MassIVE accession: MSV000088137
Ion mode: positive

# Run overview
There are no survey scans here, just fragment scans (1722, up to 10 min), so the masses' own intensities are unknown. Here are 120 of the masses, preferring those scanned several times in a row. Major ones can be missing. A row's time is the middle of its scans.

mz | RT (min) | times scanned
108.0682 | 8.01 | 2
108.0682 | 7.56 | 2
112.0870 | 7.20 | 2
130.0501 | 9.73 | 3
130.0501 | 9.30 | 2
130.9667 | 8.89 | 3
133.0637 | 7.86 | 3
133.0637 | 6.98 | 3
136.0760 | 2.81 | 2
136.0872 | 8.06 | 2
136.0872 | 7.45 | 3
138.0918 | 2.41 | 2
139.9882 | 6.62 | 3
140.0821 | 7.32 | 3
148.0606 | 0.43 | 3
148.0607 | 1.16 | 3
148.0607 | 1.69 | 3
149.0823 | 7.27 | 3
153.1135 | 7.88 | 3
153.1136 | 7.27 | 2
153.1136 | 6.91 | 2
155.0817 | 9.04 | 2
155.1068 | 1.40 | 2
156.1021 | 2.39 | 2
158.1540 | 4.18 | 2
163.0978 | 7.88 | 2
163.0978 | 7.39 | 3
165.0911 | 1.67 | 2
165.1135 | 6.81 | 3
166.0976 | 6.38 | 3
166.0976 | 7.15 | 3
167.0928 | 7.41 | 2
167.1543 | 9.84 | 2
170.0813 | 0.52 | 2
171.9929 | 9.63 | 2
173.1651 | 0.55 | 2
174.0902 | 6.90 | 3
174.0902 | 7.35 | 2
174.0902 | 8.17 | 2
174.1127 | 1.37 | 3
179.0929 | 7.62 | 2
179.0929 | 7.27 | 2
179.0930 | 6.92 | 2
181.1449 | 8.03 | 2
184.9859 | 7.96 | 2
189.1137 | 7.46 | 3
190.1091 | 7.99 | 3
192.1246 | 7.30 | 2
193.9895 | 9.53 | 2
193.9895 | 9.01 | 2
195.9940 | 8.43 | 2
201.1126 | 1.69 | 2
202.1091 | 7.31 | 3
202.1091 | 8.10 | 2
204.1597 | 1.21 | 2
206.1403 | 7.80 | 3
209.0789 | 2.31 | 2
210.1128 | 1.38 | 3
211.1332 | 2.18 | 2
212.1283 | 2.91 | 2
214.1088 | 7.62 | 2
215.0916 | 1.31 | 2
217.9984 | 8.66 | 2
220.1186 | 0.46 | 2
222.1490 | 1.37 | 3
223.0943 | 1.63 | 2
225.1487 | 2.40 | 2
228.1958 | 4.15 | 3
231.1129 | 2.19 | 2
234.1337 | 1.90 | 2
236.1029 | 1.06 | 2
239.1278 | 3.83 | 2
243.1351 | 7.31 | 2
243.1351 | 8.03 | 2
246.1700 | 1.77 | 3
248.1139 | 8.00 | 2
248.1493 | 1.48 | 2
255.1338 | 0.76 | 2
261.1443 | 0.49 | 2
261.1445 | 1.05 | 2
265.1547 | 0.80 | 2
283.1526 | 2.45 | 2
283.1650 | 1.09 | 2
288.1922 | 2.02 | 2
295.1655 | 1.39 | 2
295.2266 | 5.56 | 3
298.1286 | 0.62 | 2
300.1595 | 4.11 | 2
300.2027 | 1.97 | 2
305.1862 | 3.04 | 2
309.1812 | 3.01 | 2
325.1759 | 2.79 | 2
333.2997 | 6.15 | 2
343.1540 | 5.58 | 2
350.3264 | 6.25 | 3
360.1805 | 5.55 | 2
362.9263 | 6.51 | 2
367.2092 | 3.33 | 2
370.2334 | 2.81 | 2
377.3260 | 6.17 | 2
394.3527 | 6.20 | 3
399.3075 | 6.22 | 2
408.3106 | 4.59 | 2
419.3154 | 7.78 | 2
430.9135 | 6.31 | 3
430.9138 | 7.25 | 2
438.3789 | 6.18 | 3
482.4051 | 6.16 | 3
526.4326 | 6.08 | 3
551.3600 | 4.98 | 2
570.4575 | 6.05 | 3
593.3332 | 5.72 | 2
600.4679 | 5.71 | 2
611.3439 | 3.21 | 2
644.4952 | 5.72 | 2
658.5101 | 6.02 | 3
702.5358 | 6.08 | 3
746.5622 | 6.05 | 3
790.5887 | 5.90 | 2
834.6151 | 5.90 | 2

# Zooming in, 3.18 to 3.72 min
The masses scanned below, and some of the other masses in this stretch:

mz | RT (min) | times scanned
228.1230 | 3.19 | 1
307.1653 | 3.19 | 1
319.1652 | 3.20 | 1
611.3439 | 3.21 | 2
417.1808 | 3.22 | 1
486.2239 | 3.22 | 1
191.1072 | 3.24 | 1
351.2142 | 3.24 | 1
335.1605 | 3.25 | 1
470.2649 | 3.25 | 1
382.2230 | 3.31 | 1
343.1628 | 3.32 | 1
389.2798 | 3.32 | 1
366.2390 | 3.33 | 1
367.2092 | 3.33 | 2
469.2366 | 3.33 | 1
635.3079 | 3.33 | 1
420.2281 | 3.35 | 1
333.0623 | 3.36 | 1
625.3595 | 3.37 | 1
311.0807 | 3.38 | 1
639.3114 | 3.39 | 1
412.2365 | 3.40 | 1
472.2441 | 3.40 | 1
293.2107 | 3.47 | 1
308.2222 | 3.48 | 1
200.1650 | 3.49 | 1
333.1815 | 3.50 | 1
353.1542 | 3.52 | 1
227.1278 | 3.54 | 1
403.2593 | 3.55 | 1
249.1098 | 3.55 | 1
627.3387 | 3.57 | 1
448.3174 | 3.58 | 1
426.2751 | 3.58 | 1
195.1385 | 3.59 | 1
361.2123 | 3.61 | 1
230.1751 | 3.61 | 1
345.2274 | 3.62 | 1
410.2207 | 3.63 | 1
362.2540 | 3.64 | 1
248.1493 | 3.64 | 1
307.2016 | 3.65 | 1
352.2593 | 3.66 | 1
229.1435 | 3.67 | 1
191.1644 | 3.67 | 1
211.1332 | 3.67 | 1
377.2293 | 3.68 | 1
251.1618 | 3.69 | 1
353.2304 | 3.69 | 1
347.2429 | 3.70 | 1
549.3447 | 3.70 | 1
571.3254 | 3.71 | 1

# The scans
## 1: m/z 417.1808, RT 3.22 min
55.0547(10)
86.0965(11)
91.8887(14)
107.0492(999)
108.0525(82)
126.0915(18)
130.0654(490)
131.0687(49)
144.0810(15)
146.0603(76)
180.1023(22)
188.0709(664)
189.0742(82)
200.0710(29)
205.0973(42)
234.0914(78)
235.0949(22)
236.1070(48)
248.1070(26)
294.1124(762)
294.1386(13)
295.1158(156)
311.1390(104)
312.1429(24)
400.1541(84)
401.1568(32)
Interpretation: C25H25N2O4+; most likely C25H24N2O4 as [M+H]+. No structure assigned.
Peak formulas, by exact mass:
m/z 400.1541 C25H22NO4+ (NH3 lost)
m/z 311.1390 C18H19N2O3+
m/z 294.1124 C18H16NO3+
m/z 236.1070 C16H14NO+
m/z 234.0914 C16H12NO+
m/z 205.0973 C11H13N2O2+
m/z 188.0709 C11H10NO2+
m/z 146.0603 C9H8NO+
m/z 130.0654 C9H8N+
m/z 107.0492 C7H7O+

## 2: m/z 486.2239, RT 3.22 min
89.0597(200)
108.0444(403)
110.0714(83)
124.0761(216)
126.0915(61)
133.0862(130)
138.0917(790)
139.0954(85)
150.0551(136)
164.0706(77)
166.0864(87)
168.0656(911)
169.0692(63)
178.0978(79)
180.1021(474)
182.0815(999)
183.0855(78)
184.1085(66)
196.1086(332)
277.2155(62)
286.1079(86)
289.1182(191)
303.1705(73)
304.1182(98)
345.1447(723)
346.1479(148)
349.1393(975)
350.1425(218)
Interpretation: Tentative formulas, best first: C25H32N3O7+ 0.54. If right, neutral C25H31N3O7, [M+H]+. Under C25H32N3O7+: fragment formulas: 349.1393 C17H21N2O6+, 345.1447 C18H21N2O5+, 304.1182 C16H18NO5+, 303.1705 C17H23N2O3+, 289.1182 C15H17N2O4+, 286.1079 C16H16NO4+, 196.1086 C9H14N3O2+, 184.1085 C8H14N3O2+, 182.0815 C9H12NO3+, 180.1021 C10H14NO2+, 178.0978 C9H12N3O+, 168.0656 C8H10NO3+, 166.0864 C9H12NO2+, 164.0706 C9H10NO2+, 150.0551 C8H8NO2+, 138.0917 C8H12NO+, 126.0915 C7H12NO+, 124.0761 C7H10NO+, 110.0714 C5H8N3+, 108.0444 C6H6NO+.

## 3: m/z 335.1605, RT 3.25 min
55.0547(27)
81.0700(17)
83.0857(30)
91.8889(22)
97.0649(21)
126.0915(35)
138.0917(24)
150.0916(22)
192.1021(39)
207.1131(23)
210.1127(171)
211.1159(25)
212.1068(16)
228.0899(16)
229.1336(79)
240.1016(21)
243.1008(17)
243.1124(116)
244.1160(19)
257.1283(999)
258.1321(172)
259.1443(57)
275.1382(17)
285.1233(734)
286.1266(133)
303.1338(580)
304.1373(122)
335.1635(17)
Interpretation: C17H23N2O5+; most likely C17H22N2O5 as [M+H]+. No structure assigned.
Peak formulas, by exact mass:
m/z 335.1635 precursor
m/z 303.1338 C16H19N2O4+ (CH4O lost)
m/z 285.1233 C16H17N2O3+
m/z 259.1443 C15H19N2O2+ (C2H4O3 lost)
m/z 257.1283 C15H17N2O2+ (C2H6O3 lost)
m/z 243.1124 C14H15N2O2+ (C3H8O3 lost)
m/z 229.1336 C14H17N2O+
m/z 210.1127 C11H16NO3+

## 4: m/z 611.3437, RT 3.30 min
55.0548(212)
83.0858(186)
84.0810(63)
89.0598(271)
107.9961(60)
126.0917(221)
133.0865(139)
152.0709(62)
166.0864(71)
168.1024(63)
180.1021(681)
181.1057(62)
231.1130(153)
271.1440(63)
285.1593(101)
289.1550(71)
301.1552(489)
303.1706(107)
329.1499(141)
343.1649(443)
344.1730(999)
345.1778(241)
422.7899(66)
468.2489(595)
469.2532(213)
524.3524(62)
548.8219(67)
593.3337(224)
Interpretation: C33H47N4O7+; most likely C33H46N4O7 as [M+H]+. No structure assigned. Likely class: Tetrapyrroles and derivatives.
Peak formulas, by exact mass:
m/z 593.3337 C33H45N4O6+ (H2O lost)
m/z 468.2489 C26H34N3O5+
m/z 344.1730 C19H24N2O4+•
m/z 343.1649 C19H23N2O4+
m/z 329.1499 C18H21N2O4+
m/z 303.1706 C17H23N2O3+
m/z 301.1552 C17H21N2O3+
m/z 289.1550 C16H21N2O3+
m/z 285.1593 C17H21N2O2+
m/z 271.1440 C16H19N2O2+
m/z 231.1130 C13H15N2O2+
m/z 180.1021 C10H14NO2+
m/z 168.1024 C9H14NO2+
m/z 166.0864 C9H12NO2+
m/z 152.0709 C8H10NO2+
m/z 126.0917 C7H12NO+
m/z 84.0810 C5H10N+
m/z 83.0858 C6H11+
m/z 55.0548 C4H7+

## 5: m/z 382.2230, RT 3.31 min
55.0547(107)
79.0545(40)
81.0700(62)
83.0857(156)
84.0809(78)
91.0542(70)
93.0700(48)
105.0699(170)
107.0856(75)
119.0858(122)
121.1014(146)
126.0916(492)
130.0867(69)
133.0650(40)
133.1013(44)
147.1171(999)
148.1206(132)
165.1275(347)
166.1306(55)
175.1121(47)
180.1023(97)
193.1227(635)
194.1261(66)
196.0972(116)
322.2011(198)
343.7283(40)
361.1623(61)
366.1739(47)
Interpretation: C20H32NO6+; most likely C20H31NO6 as [M+H]+. No structure assigned.
Peak formulas, by exact mass:
m/z 322.2011 C18H28NO4+ (C2H4O2 lost)
m/z 196.0972 C10H14NO3+
m/z 193.1227 C12H17O2+
m/z 180.1023 C10H14NO2+
m/z 175.1121 C12H15O+
m/z 165.1275 C11H17O+
m/z 147.1171 C11H15+
m/z 133.1013 C10H13+
m/z 130.0867 C6H12NO2+
m/z 126.0916 C7H12NO+
m/z 121.1014 C9H13+
m/z 119.0858 C9H11+
m/z 107.0856 C8H11+
m/z 105.0699 C8H9+
m/z 93.0700 C7H9+
m/z 91.0542 C7H7+
m/z 84.0809 C5H10N+
m/z 83.0857 C6H11+
m/z 81.0700 C6H9+
m/z 79.0545 C6H7+
m/z 55.0547 C4H7+

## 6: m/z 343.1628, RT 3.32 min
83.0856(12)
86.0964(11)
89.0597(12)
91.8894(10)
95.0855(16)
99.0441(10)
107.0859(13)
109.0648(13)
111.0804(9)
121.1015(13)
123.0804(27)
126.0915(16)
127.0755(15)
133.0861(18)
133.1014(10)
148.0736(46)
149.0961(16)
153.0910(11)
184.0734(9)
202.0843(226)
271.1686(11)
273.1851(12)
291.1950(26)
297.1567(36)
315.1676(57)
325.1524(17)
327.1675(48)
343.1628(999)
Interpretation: Ion formula C17H24N2NaO4+; adduct and structure open.
Peak formulas, by exact mass:
m/z 343.1628 precursor
m/z 325.1524 C17H22N2NaO3+ (H2O lost)
m/z 315.1676 C16H24N2NaO3+ (CO lost)
m/z 297.1567 C16H22N2NaO2+ (CH2O2 lost)
m/z 202.0843 C10H13NNaO2+
m/z 153.0910 C9H13O2+
m/z 149.0961 C10H13O+
m/z 148.0736 C7H11NNaO+
m/z 133.1014 C10H13+
m/z 127.0755 C7H11O2+
m/z 126.0915 C7H12NO+
m/z 123.0804 C8H11O+
m/z 121.1015 C9H13+
m/z 111.0804 C7H11O+
m/z 109.0648 C7H9O+
m/z 107.0859 C8H11+
m/z 99.0441 C5H7O2+
m/z 95.0855 C7H11+
m/z 86.0964 C5H12N+
m/z 83.0856 C6H11+

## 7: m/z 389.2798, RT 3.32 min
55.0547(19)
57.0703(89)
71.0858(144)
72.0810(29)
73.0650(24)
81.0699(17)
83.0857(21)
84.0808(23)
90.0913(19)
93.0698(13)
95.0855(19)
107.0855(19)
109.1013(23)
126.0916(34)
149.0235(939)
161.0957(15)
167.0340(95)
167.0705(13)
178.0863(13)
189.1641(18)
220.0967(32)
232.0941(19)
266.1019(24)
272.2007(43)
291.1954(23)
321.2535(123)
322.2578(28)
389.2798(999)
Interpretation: Tentative formulas, best first: C23H37N2O3+ 0.64. If right, neutral C23H36N2O3, [M+H]+. Under C23H37N2O3+: peaks explained: 321.2535 C19H33N2O2+, 272.2007 C18H26NO+, 149.0235 C8H5O3+, 71.0858 C5H11+, 57.0703 C4H9+.

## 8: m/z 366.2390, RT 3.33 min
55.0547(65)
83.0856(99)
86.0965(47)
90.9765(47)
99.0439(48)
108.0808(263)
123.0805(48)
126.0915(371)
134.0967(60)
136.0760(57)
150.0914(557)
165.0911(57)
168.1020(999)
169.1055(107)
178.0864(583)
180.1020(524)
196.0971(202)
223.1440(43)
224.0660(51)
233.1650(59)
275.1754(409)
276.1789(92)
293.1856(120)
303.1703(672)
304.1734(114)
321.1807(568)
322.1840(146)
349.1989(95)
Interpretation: Mass differences fit C2H7N to 321.1807, C3H9NO2 to 275.1754. Tentative formulas, best first: C19H32N3O4+ 0.70. If right, neutral C19H31N3O4, [M+H]+. Under C19H32N3O4+: fragments: 321.1807 C17H25N2O4+, 303.1703 C17H23N2O3+, 293.1856 C16H25N2O3+, 275.1754 C16H23N2O2+, 233.1650 C14H21N2O+, 224.0660 C9H10N3O4+, 223.1440 C12H19N2O2+, 196.0971 C10H14NO3+, 180.1020 C10H14NO2+, 178.0864 C10H12NO2+, 168.1020 C9H14NO2+, 165.0911 C10H13O2+, 150.0914 C9H12NO+, 136.0760 C8H10NO+, 134.0967 C9H12N+, 126.0915 C7H12NO+, 123.0805 C8H11O+, 108.0808 C7H10N+, 99.0439 C5H7O2+, 86.0965 C5H12N+, 83.0856 C6H11+, 55.0547 C4H7+.

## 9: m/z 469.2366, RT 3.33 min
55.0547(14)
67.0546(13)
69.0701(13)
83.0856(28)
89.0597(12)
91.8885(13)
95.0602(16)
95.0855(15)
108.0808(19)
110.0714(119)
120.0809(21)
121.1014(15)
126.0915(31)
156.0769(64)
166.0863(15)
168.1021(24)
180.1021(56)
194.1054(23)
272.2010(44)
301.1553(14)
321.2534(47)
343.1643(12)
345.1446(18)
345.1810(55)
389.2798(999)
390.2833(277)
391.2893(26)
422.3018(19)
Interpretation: Mass differences fit SO3 to 389.2798. Fragments with one fitting formula: 156.0769 C6H10N3O2+, 110.0714 C5H8N3+.

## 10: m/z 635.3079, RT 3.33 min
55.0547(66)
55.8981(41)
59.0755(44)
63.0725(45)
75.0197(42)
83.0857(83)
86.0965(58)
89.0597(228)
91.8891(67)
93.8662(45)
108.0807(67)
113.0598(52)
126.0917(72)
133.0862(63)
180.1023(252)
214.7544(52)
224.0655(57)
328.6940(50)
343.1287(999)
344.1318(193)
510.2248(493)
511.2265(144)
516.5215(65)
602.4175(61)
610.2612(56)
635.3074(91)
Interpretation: C34H43N4O8+; most likely C34H42N4O8 as [M+H]+. No structure assigned. Likely class: Tetrapyrroles and derivatives.
Peak formulas, by exact mass:
m/z 635.3074 precursor
m/z 510.2248 C27H32N3O7+
m/z 343.1287 C18H19N2O5+
m/z 180.1023 C10H14NO2+
m/z 126.0917 C7H12NO+
m/z 113.0598 C6H9O2+
m/z 108.0807 C7H10N+
m/z 86.0965 C5H12N+
m/z 83.0857 C6H11+
m/z 55.0547 C4H7+

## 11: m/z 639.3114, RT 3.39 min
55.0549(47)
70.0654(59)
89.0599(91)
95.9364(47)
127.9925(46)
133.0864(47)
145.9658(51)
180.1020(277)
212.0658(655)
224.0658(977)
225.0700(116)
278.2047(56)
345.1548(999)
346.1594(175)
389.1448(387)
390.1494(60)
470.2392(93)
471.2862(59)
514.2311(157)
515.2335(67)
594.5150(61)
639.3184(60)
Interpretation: Fragments with one fitting formula: 89.0599 C4H9O2+, 70.0654 C4H8N+.

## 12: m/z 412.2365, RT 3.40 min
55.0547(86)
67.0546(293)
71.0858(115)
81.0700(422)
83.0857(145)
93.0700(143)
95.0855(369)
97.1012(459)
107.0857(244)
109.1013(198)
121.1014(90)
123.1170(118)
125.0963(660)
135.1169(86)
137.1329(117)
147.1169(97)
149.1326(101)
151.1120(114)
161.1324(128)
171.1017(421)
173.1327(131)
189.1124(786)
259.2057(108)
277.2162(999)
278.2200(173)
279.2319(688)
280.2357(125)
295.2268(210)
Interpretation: Best ion formula, uncertain: C18H38NO7S+.
Peak formulas, by exact mass:
m/z 189.1124 C9H17O4+
m/z 173.1327 C13H17+
m/z 171.1017 C9H15O3+
m/z 161.1324 C12H17+
m/z 151.1120 C10H15O+
m/z 149.1326 C11H17+
m/z 147.1169 C11H15+
m/z 137.1329 C10H17+
m/z 135.1169 C10H15+
m/z 125.0963 C8H13O+
m/z 123.1170 C9H15+
m/z 121.1014 C9H13+
m/z 109.1013 C8H13+
m/z 107.0857 C8H11+
m/z 97.1012 C7H13+
m/z 95.0855 C7H11+
m/z 93.0700 C7H9+
m/z 83.0857 C6H11+
m/z 81.0700 C6H9+
m/z 71.0858 C5H11+
m/z 67.0546 C5H7+
m/z 55.0547 C4H7+

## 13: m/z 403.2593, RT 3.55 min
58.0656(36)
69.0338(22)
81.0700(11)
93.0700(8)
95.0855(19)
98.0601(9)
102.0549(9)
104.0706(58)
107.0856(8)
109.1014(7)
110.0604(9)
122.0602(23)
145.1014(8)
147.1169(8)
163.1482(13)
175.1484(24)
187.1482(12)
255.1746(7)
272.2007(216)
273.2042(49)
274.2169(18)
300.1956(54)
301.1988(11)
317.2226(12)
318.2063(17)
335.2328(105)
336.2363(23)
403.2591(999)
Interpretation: Tentatively Mandelicacidbenzylester, CC(C)(NC(=O)C1CCC2C3CCC4NC(=O)C=CC4(C)C3CCC12C)C(=O)O (C23H34N2O4, [M+H]+).
Structure candidates for C23H34N2O4 [M+H]+, most likely first:
Mandelicacidbenzylester, CC(C)(NC(=O)C1CCC2C3CCC4NC(=O)C=CC4(C)C3CCC12C)C(=O)O, p=0.57
none of these, p=0.43
Peak formulas, by exact mass:
m/z 403.2591 precursor
m/z 335.2328 C19H31N2O3+ (C4H4O lost)
m/z 318.2063 C19H28NO3+ (C4H7NO lost)
m/z 317.2226 C19H29N2O2+ (C4H6O2 lost)
m/z 300.1956 C19H26NO2+
m/z 274.2169 C18H28NO+
m/z 272.2007 C18H26NO+
m/z 187.1482 C14H19+
m/z 175.1484 C13H19+
m/z 163.1482 C12H19+
m/z 122.0602 C7H8NO+
m/z 110.0604 C6H8NO+
m/z 104.0706 C4H10NO2+
m/z 102.0549 C4H8NO2+
m/z 98.0601 C5H8NO+
m/z 95.0855 C7H11+
m/z 81.0700 C6H9+
m/z 69.0338 C4H5O+
m/z 58.0656 C3H8N+

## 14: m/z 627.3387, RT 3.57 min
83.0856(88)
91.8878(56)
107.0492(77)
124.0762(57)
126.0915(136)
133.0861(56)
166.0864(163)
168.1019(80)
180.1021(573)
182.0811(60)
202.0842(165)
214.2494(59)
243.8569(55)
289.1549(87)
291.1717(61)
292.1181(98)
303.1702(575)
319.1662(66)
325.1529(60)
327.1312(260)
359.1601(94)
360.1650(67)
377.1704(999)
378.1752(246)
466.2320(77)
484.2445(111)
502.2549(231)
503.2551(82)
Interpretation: C33H47N4O8+; most likely C33H46N4O8 as [M+H]+. No structure assigned. Likely class: Tetrapyrroles and derivatives.
Peak formulas, by exact mass:
m/z 503.2551 C30H35N2O5+
m/z 502.2549 C26H36N3O7+
m/z 484.2445 C26H34N3O6+
m/z 377.1704 C19H25N2O6+
m/z 360.1650 C16H26NO8+
m/z 359.1601 C19H23N2O5+
m/z 327.1312 C13H19N4O6+
m/z 319.1662 C17H23N2O4+
m/z 303.1702 C17H23N2O3+
m/z 292.1181 C15H18NO5+
m/z 289.1549 C16H21N2O3+
m/z 182.0811 C9H12NO3+
m/z 180.1021 C10H14NO2+
m/z 168.1019 C9H14NO2+
m/z 166.0864 C9H12NO2+
m/z 126.0915 C7H12NO+
m/z 124.0762 C7H10NO+
m/z 107.0492 C7H7O+
m/z 83.0856 C6H11+

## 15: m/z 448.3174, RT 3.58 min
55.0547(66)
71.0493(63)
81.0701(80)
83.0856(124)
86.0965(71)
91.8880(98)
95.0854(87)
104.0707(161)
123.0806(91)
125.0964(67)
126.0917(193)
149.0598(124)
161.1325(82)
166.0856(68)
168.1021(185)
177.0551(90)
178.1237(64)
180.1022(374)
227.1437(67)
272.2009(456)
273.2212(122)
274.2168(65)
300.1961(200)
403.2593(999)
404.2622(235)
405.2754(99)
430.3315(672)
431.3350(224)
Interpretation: Mass differences fit C2H7N to 403.2593. Fragments with one fitting formula: 161.1325 C12H17+, 126.0917 C7H12NO+, 125.0964 C8H13O+, 123.0806 C8H11O+, 104.0707 C4H10NO2+, 95.0854 C7H11+, 86.0965 C5H12N+, 83.0856 C6H11+, 81.0701 C6H9+, 71.0493 C4H7O+, 55.0547 C4H7+.

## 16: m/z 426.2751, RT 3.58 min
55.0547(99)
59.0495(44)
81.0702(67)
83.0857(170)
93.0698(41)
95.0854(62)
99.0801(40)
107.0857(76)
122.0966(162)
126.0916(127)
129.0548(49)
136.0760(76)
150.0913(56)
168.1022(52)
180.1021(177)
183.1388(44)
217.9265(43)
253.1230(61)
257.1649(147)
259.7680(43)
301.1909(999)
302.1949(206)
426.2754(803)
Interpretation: Best ion formula, uncertain: C25H36N3O3+.
Peak formulas, by exact mass:
m/z 426.2754 precursor
m/z 301.1909 C18H25N2O2+
m/z 257.1649 C16H21N2O+
m/z 253.1230 C17H17O2+
m/z 183.1388 C11H19O2+
m/z 180.1021 C10H14NO2+
m/z 168.1022 C9H14NO2+
m/z 150.0913 C9H12NO+
m/z 136.0760 C8H10NO+
m/z 129.0548 C6H9O3+
m/z 126.0916 C7H12NO+
m/z 122.0966 C8H12N+
m/z 107.0857 C8H11+
m/z 95.0854 C7H11+
m/z 93.0698 C7H9+
m/z 83.0857 C6H11+
m/z 81.0702 C6H9+
m/z 59.0495 C3H7O+
m/z 55.0547 C4H7+

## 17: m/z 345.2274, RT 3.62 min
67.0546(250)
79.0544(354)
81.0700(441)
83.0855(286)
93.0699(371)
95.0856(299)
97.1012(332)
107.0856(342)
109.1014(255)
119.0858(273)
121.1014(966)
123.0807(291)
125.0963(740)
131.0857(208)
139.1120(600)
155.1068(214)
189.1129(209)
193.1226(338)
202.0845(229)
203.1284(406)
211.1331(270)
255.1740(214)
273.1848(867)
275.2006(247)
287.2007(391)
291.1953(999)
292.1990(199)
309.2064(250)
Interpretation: C18H33O6+; most likely C18H32O6 as [M+H]+. No structure assigned.
Peak formulas, by exact mass:
m/z 309.2064 C18H29O4+ (2 H2O lost)
m/z 291.1953 C18H27O3+ (3 H2O lost)
m/z 273.1848 C18H25O2+
m/z 255.1740 C18H23O+
m/z 211.1331 C12H19O3+
m/z 203.1284 C10H19O4+
m/z 189.1129 C9H17O4+
m/z 155.1068 C9H15O2+
m/z 139.1120 C9H15O+
m/z 131.0857 C10H11+
m/z 125.0963 C8H13O+
m/z 123.0807 C8H11O+
m/z 121.1014 C9H13+
m/z 119.0858 C9H11+
m/z 109.1014 C8H13+
m/z 107.0856 C8H11+
m/z 97.1012 C7H13+
m/z 95.0856 C7H11+
m/z 93.0699 C7H9+
m/z 83.0855 C6H11+
m/z 81.0700 C6H9+
m/z 79.0544 C6H7+
m/z 67.0546 C5H7+

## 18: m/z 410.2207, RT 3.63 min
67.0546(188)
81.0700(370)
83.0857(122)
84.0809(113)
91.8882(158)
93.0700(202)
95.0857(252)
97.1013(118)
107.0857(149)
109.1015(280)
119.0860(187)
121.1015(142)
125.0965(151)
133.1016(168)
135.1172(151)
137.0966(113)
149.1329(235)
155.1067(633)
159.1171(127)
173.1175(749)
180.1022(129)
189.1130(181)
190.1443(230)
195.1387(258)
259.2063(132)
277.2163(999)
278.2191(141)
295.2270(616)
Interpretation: Fragments with one fitting formula: 173.1175 C9H17O3+, 159.1171 C12H15+, 155.1067 C9H15O2+, 149.1329 C11H17+, 137.0966 C9H13O+, 135.1172 C10H15+, 133.1016 C10H13+, 125.0965 C8H13O+, 121.1015 C9H13+, 119.0860 C9H11+, 109.1015 C8H13+, 107.0857 C8H11+, 97.1013 C7H13+, 95.0857 C7H11+, 93.0700 C7H9+, 84.0809 C5H10N+, 83.0857 C6H11+, 81.0700 C6H9+, 67.0546 C5H7+.

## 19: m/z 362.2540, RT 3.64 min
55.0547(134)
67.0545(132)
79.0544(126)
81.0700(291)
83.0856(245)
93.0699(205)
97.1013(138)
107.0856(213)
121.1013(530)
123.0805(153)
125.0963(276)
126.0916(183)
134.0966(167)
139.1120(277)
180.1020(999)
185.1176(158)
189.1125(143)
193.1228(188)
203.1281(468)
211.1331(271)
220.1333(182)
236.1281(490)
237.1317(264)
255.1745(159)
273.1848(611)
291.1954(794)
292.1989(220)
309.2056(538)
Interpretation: Elutes with scan 17, and the two masses fit one molecule, C18H32O6, as [M+H]+ there and [M+NH4]+ here. So this ion is probably C18H36NO6+.
Peak formulas, by exact mass:
m/z 309.2056 C18H29O4+ (2 H2O + NH3 lost)
m/z 291.1954 C18H27O3+
m/z 273.1848 C18H25O2+
m/z 203.1281 C10H19O4+
m/z 193.1228 C12H17O2+
m/z 189.1125 C9H17O4+
m/z 185.1176 C10H17O3+
m/z 180.1020 C10H14NO2+
m/z 139.1120 C9H15O+
m/z 125.0963 C8H13O+
m/z 123.0805 C8H11O+
m/z 121.1013 C9H13+
m/z 107.0856 C8H11+
m/z 97.1013 C7H13+
m/z 93.0699 C7H9+
m/z 83.0856 C6H11+
m/z 81.0700 C6H9+
m/z 79.0544 C6H7+
m/z 67.0545 C5H7+
m/z 55.0547 C4H7+

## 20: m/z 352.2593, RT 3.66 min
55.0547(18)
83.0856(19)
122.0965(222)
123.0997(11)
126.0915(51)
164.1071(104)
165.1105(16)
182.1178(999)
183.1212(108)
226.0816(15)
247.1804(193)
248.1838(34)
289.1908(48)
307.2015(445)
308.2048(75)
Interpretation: Best ion formula, uncertain: C19H34N3O3+.
Peak formulas, by exact mass:
m/z 307.2015 C17H27N2O3+ (C2H7N lost)
m/z 289.1908 C17H25N2O2+
m/z 247.1804 C15H23N2O+
m/z 182.1178 C10H16NO2+
m/z 164.1071 C10H14NO+
m/z 126.0915 C7H12NO+
m/z 122.0965 C8H12N+

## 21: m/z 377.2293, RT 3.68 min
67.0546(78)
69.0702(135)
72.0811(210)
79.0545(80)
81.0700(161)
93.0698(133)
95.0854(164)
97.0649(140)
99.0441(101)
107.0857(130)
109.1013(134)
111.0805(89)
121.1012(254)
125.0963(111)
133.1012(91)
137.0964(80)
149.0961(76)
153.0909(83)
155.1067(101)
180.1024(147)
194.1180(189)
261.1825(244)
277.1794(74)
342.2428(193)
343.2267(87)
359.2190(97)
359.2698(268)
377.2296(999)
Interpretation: C20H34NaO5+; most likely C20H34O5 as [M+Na]+. No structure assigned.
Peak formulas, by exact mass:
m/z 377.2296 precursor
m/z 359.2190 C20H32NaO4+ (H2O lost)
m/z 277.1794 C17H25O3+
m/z 261.1825 C15H26NaO2+
m/z 155.1067 C9H15O2+
m/z 153.0909 C9H13O2+
m/z 149.0961 C10H13O+
m/z 137.0964 C9H13O+
m/z 133.1012 C10H13+
m/z 125.0963 C8H13O+
m/z 121.1012 C9H13+
m/z 111.0805 C7H11O+
m/z 109.1013 C8H13+
m/z 107.0857 C8H11+
m/z 99.0441 C5H7O2+
m/z 97.0649 C6H9O+
m/z 95.0854 C7H11+
m/z 93.0698 C7H9+
m/z 81.0700 C6H9+
m/z 79.0545 C6H7+
m/z 69.0702 C5H9+
m/z 67.0546 C5H7+

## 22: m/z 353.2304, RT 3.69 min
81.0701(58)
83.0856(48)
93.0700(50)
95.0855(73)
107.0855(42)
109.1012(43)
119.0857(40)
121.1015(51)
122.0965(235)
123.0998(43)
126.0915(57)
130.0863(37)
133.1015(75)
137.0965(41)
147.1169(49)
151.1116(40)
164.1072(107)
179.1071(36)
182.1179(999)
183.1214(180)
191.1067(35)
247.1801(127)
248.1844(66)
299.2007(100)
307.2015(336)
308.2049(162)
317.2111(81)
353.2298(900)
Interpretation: Best ion formula, uncertain: C18H34NaO5+. A better scan would help confirm this. Much of the strong signal is not assigned to this ion.

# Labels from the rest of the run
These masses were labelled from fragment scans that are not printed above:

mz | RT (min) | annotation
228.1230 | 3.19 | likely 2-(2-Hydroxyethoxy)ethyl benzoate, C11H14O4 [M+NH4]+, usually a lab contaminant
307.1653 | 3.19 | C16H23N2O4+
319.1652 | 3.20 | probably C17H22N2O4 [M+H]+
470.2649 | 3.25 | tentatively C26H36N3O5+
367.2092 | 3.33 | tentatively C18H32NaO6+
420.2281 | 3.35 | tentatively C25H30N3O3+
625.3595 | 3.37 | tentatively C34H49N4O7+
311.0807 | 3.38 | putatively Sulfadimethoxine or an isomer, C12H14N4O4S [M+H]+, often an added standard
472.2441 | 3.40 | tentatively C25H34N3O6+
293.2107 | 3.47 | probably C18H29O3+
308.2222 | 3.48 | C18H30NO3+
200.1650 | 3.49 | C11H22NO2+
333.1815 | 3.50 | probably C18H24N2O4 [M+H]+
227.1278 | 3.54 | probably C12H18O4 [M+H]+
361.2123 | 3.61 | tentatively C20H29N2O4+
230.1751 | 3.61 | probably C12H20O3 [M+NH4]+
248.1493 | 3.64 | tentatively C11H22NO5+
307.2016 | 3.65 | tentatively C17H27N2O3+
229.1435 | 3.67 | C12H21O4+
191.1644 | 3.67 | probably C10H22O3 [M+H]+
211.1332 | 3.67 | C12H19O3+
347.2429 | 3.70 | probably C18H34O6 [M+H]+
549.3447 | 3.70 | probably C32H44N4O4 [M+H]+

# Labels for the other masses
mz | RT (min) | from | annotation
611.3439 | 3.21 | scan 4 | probably C33H46N4O7 [M+H]+
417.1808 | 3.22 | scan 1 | probably C25H24N2O4 [M+H]+
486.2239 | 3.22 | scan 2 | not assigned
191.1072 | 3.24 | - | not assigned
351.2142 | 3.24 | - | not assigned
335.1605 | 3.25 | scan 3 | probably C17H22N2O5 [M+H]+
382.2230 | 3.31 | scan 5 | probably C20H31NO6 [M+H]+
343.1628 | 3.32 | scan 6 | C17H24N2NaO4+
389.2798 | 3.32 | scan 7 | not assigned
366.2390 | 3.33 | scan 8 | not assigned
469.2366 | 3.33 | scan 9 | not assigned
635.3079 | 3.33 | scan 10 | probably C34H42N4O8 [M+H]+
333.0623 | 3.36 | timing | probably [M+Na]+ of the molecule that gives 311.0807 (putatively Sulfadimethoxine or an isomer), often an added standard
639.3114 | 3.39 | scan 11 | not assigned
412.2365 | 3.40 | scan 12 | tentatively C18H38NO7S+
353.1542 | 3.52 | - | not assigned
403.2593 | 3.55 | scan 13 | tentatively Mandelicacidbenzylester, C23H34N2O4 [M+H]+
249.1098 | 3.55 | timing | probably [M+Na]+ of the molecule that gives 227.1278 (C12H18O4)
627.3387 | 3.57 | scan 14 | probably C33H46N4O8 [M+H]+
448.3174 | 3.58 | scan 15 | not assigned
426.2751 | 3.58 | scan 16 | tentatively C25H36N3O3+
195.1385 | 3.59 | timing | probably [M+H-H2O]+ of the molecule that gives 230.1751 (C12H20O3)
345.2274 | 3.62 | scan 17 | probably C18H32O6 [M+H]+
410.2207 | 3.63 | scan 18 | not assigned
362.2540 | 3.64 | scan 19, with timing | probably [M+NH4]+ of the molecule that gives 345.2274 (C18H32O6)
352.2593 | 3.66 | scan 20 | tentatively C19H34N3O3+
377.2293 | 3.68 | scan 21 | probably C20H34O5 [M+Na]+
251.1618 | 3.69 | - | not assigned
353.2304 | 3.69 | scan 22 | tentatively C18H34NaO5+ (the spectrum may be mixed)
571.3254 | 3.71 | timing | probably [M+Na]+ of the molecule that gives 549.3447 (C32H44N4O4)

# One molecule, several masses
- At 3.38 min, 2 masses probably come from one molecule, putatively Sulfadimethoxine or an isomer (C12H14N4O4S), often an added standard: 311.0807 [M+H]+ and 333.0623 [M+Na]+.
- At 3.54 min, 2 masses probably come from one molecule, C12H18O4: 227.1278 [M+H]+ and 249.1098 [M+Na]+.
- At 3.61 min, 2 masses probably come from one molecule, C12H20O3: 230.1751 [M+NH4]+ and 195.1385 [M+H-H2O]+.
- At 3.62 min, 2 masses probably come from one molecule, C18H32O6: 345.2274 [M+H]+ and 362.2540 [M+NH4]+.
- At 3.70 min, 2 masses probably come from one molecule, C32H44N4O4: 549.3447 [M+H]+ and 571.3254 [M+Na]+.